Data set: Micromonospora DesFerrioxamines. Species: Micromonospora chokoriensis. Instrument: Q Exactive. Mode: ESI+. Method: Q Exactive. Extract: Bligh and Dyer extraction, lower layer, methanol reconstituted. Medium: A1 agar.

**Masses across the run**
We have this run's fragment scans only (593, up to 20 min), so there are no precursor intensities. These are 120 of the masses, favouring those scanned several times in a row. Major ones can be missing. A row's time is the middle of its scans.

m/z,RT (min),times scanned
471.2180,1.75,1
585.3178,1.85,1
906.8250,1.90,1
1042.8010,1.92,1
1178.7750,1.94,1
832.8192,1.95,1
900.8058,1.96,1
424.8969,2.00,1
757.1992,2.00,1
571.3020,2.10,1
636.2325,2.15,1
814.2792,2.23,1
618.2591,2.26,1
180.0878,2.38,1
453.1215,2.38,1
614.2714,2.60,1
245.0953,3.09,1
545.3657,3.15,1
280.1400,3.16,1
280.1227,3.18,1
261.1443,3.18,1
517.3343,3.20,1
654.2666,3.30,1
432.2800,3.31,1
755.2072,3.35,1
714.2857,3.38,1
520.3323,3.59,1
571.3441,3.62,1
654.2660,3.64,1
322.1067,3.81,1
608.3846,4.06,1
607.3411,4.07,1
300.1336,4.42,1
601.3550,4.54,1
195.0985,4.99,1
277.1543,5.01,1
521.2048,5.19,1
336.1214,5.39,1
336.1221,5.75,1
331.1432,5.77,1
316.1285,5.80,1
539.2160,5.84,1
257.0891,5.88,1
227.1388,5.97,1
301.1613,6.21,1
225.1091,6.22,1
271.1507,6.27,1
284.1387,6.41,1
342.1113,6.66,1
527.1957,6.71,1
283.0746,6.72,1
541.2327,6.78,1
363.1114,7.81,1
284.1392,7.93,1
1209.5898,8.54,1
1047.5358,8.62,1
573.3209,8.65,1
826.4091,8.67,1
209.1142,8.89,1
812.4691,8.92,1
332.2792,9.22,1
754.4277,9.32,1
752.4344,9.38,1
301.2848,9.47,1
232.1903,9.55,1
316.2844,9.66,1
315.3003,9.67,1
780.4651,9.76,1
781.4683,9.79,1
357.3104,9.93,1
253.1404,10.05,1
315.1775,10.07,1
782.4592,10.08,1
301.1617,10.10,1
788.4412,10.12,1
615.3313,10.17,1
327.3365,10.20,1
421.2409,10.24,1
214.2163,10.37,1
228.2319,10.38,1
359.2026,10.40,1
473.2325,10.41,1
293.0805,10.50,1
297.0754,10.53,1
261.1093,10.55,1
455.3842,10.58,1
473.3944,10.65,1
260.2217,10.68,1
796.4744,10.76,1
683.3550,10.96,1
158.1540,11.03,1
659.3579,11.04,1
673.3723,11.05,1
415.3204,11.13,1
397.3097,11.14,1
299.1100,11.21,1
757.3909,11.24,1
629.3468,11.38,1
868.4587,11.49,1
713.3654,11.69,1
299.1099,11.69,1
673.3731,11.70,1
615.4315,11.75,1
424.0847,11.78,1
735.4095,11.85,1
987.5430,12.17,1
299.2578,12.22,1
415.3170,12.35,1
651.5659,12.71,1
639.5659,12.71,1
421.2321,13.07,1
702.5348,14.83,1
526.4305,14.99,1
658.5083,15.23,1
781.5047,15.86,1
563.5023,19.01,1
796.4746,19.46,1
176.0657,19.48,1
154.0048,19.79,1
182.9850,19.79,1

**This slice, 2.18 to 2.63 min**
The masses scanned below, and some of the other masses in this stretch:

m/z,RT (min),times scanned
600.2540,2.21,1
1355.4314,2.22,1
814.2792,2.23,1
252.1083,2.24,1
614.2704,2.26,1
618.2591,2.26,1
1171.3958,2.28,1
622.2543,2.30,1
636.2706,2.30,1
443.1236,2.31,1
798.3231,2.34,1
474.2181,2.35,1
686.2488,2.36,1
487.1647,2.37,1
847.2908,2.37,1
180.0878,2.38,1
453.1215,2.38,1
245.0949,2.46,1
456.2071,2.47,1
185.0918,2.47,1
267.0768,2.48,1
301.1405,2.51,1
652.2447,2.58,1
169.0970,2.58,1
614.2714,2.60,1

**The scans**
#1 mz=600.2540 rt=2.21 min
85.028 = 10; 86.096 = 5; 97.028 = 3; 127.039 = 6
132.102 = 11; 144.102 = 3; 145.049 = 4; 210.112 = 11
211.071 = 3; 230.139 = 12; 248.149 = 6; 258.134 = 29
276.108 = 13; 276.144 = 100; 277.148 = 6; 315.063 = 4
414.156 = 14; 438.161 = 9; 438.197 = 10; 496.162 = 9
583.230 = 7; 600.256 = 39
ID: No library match. No confident formula. Fragments with one fitting formula: 132.102 C6H14NO2+, 127.039 C6H7O3+, 86.096 C5H12N+, 85.028 C4H5O2+.

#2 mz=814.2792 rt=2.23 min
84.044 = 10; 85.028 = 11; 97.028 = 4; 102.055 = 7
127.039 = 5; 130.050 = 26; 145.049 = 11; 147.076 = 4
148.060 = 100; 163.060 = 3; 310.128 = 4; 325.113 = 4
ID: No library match. No confident formula. Fragments with one fitting formula: 148.060 C5H10NO4+, 145.049 C6H9O4+, 130.050 C5H8NO3+, 85.028 C4H5O2+, 84.044 C4H6NO+.

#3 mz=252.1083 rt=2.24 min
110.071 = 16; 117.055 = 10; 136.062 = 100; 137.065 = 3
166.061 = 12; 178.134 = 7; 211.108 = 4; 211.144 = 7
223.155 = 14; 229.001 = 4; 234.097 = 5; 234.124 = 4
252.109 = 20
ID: Assigned product ions: 136.062 C5H6N5+, 110.071 C5H8N3+. [M+H]+ of C10H13N5O3; best candidate, uncertain: Deoxyadenosine, Nc1ncnc2c1ncn2C1CC(O)C(CO)O1. (p = 0.52).
Candidates for C10H13N5O3 [M+H]+, with the chance of each:
  Deoxyadenosine, Nc1ncnc2c1ncn2C1CC(O)C(CO)O1 (52%)
  5'-deoxyadenosine, CC1OC(n2cnc3c(N)ncnc32)C(O)C1O (5%)
  something else (43%)

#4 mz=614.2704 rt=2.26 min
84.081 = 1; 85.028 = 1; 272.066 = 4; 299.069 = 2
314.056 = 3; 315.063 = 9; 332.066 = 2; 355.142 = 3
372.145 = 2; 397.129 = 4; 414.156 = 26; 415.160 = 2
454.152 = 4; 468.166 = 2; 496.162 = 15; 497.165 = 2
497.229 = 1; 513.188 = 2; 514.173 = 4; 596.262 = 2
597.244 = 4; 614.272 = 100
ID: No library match. No confident formula. Neutral losses: NH3 to 597.244. Fragments with one fitting formula: 85.028 C4H5O2+, 84.081 C5H10N+.

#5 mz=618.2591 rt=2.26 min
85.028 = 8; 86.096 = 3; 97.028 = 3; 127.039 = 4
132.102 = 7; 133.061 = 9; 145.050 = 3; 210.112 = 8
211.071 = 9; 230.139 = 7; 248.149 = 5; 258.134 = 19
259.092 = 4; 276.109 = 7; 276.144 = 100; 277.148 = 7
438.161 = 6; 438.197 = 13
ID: Assigned product ions: 276.144 C12H22NO6+, 258.134 C12H20NO5+. Likely formula C24H43NO17 ([M+H]+, ion C24H44NO17+). (p = 0.94)

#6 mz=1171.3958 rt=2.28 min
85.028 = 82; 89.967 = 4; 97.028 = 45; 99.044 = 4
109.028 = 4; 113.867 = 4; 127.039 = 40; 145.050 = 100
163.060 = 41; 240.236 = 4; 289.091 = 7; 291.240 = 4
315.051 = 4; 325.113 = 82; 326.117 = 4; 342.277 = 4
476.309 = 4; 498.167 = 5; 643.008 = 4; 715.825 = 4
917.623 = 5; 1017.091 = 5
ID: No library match. No confident formula. Fragments with one fitting formula: 163.060 C6H11O5+, 145.050 C6H9O4+, 127.039 C6H7O3+, 97.028 C5H5O2+, 85.028 C4H5O2+.

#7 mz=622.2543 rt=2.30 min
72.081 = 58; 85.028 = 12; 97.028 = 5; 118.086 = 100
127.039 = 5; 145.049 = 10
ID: Tentative composition C23H44NO18+. This ion alone may not settle the call. (p = 0.79)

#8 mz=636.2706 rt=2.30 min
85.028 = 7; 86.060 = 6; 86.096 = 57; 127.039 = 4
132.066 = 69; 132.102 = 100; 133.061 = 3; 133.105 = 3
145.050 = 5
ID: Composition C24H46NO18+; not identified further. This ion alone may not settle the call. (p = 0.92)

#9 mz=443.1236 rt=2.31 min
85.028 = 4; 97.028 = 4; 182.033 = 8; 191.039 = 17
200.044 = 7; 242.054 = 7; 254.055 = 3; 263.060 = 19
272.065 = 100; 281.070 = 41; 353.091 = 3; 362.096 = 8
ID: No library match. No confident formula. Neutral losses: C6H10O5 to 281.070, C6H12O6 to 263.060.

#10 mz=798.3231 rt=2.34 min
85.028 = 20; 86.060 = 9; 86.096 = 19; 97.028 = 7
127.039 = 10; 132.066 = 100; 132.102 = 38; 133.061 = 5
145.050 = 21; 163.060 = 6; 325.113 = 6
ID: Assigned ions: 145.050 C6H9O4+, 132.102 C6H14NO2+, 132.066 C5H10NO3+, 85.028 C4H5O2+. Tentative composition C30H56NO23+. (p = 0.72)

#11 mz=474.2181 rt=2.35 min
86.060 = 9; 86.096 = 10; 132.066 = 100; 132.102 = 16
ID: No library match. Candidate ion formulas, none certain: C18H36NO13+, score 0.59. Fragments with one fitting formula: 132.102 C6H14NO2+, 132.066 C5H10NO3+, 86.096 C5H12N+, 86.060 C4H8NO+.

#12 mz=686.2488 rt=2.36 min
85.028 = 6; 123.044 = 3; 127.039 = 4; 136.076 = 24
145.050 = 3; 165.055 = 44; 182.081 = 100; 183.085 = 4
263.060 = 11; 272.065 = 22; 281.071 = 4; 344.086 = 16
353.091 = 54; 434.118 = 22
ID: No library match. No confident formula. Fragments with one fitting formula: 136.076 C8H10NO+, 85.028 C4H5O2+.

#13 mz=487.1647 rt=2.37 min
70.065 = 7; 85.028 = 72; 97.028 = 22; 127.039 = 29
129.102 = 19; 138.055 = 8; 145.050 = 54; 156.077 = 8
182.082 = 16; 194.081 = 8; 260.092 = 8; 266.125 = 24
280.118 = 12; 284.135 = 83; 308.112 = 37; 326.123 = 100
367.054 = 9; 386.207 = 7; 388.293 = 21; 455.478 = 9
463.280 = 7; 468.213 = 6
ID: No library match. No confident formula. Fragments with one fitting formula: 145.050 C6H9O4+, 129.102 C6H13N2O+, 127.039 C6H7O3+, 97.028 C5H5O2+, 85.028 C4H5O2+.

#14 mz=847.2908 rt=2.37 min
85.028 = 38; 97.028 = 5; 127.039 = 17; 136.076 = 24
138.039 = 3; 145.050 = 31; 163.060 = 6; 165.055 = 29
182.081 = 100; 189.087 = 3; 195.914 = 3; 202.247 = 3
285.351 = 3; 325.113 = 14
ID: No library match. No confident formula. Fragments with one fitting formula: 163.060 C6H11O5+, 145.050 C6H9O4+, 136.076 C8H10NO+, 127.039 C6H7O3+, 85.028 C4H5O2+.

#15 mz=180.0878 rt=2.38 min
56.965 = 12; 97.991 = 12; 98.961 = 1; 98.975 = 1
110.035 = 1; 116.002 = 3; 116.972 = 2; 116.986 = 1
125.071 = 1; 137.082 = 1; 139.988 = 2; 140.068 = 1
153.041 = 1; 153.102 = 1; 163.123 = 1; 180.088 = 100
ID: Tentative composition C7H10N5O+. The call may need more than this one scan.

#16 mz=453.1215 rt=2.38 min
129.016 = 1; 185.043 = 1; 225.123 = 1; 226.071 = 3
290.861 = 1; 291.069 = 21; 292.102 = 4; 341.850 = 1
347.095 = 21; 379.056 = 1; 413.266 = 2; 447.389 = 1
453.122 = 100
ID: Likely formula C15H26O14 ([M+Na]+, ion C15H26NaO14+). This scan alone may not settle the call. (p = 0.84)

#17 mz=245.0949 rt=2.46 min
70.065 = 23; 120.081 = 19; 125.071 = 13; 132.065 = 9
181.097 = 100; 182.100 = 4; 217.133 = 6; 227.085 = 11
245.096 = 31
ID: Peaks explained: 227.085 C10H15N2O2S+, 181.097 C9H13N2O2+, 132.065 C5H10NO3+, 125.071 C6H9N2O+, 120.081 C8H10N+, 70.065 C4H8N+. Likely formula C10H16N2O3S ([M+H]+, ion C10H17N2O3S+). (p = 0.97). Class: Carboxylic acids and derivatives.
Candidates for C10H16N2O3S [M+H]+, with the chance of each:
  Cyclo(L-Pro-OMet), C[S+]([O-])CCC1NC(=O)C2CCCN2C1=O (33%)
  something else (67%)

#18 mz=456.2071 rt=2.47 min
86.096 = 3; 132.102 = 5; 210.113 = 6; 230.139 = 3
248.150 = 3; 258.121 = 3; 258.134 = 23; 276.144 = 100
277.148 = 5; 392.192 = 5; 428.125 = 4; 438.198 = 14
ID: Composition C18H34NO12+; not identified further. (p = 1.00)

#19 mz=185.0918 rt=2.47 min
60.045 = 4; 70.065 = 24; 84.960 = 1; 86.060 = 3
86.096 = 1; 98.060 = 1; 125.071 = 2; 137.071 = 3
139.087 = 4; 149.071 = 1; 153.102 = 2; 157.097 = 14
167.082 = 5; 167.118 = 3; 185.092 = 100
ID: Assigned ions: 167.082 C8H11N2O2+, 157.097 C7H13N2O2+, 70.065 C4H8N+. Likely formula C8H12N2O3 ([M+H]+, ion C8H13N2O3+). (p = 0.71).
Candidates for C8H12N2O3 [M+H]+, with the chance of each:
  O=C1NC(CO)C(=O)N2CCCC12 (17%)
  something else (83%)

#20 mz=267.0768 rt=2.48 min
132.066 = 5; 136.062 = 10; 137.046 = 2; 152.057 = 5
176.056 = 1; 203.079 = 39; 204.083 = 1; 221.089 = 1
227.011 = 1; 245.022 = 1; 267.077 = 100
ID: Elutes with scan 17, and together they fit one molecule, C10H16N2O3S, as [M+H]+ there and [M+Na]+ here. Tentatively Cyclo(L-Pro-OMet), C[S+]([O-])CCC1NC(=O)C2CCCN2C1=O or a related isomer (C10H16N2O3S, [M+Na]+). (p = 0.51) Class: Carboxylic acids and derivatives. This ion alone may not settle the call.

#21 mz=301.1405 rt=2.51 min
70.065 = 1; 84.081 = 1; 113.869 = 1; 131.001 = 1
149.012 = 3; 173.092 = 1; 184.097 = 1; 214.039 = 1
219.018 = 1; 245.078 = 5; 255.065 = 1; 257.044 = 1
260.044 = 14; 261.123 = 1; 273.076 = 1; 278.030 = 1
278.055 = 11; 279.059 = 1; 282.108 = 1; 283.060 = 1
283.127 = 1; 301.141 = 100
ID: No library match. No confident formula. Neutral losses: C4H8 to 245.078. Fragments with one fitting formula: 173.092 C7H13N2O3+, 84.081 C5H10N+, 70.065 C4H8N+.

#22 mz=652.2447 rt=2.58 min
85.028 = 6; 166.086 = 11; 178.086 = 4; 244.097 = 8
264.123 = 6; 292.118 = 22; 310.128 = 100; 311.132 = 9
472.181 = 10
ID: Likely formula C27H41NO17 ([M+H]+, ion C27H42NO17+). (p = 1.00)

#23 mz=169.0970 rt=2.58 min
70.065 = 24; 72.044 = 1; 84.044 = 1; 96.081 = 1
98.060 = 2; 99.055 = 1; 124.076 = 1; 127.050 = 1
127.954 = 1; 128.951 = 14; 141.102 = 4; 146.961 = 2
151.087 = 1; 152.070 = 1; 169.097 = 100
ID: Assigned ions: 151.087 C8H11N2O+, 141.102 C7H13N2O+, 98.060 C5H8NO+, 70.065 C4H8N+. Tentatively Cyclo(-Ala-Pro), CC1N=C(O)C2CCCN2C1=O or a related isomer (C8H12N2O2, [M+H]+). (p = 0.51). Class: Carboxylic acids and derivatives.
Candidates for C8H12N2O2 [M+H]+, with the chance of each:
  Cyclo(-Ala-Pro), CC1N=C(O)C2CCCN2C1=O (46%)
  CC1C(=O)NC(=O)C2CCCN12 (3%)
  something else (51%)

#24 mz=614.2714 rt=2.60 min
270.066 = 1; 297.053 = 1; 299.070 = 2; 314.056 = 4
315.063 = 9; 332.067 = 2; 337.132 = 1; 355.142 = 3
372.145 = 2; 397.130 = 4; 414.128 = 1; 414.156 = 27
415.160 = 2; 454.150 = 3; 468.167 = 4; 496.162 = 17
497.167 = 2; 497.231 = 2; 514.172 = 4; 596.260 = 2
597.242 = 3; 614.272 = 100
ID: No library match. No confident formula.

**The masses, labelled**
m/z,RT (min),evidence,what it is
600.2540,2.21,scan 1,unlabelled
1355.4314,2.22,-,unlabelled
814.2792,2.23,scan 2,unlabelled
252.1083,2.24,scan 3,"tentatively Deoxyadenosine, C10H13N5O3 [M+H]+"
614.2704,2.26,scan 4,unlabelled
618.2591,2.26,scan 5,probably C24H43NO17 [M+H]+
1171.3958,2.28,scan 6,unlabelled
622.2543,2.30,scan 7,tentatively C23H44NO18+
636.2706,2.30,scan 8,probably C24H46NO18+
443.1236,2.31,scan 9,unlabelled
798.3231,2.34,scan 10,tentatively C30H56NO23+
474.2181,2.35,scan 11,unlabelled
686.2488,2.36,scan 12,unlabelled
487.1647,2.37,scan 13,unlabelled
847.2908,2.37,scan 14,unlabelled
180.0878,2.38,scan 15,tentatively C7H10N5O+
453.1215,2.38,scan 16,probably C15H26O14 [M+Na]+
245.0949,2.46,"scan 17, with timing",probably [M+H]+ of the molecule that gives 267.0768 (tentatively Cyclo(L-Pro-OMet) or an isomer)
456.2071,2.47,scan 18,C18H34NO12+
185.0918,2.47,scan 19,probably C8H12N2O3 [M+H]+
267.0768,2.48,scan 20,"tentatively Cyclo(L-Pro-OMet) or an isomer, C10H16N2O3S [M+Na]+"
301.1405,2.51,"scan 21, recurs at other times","unlabelled (perhaps background, or a peak's tail)"
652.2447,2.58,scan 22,probably C27H41NO17 [M+H]+
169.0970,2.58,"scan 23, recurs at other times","tentatively Cyclo(-Ala-Pro) or an isomer, C8H12N2O2 [M+H]+ (perhaps background, or a peak's tail)"
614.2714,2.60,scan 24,unlabelled

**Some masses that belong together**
- At 2.48 min, 2 masses probably come from one molecule, tentatively Cyclo(L-Pro-OMet) or an isomer (C10H16N2O3S): 267.0768 [M+Na]+ and 245.0949 [M+H]+.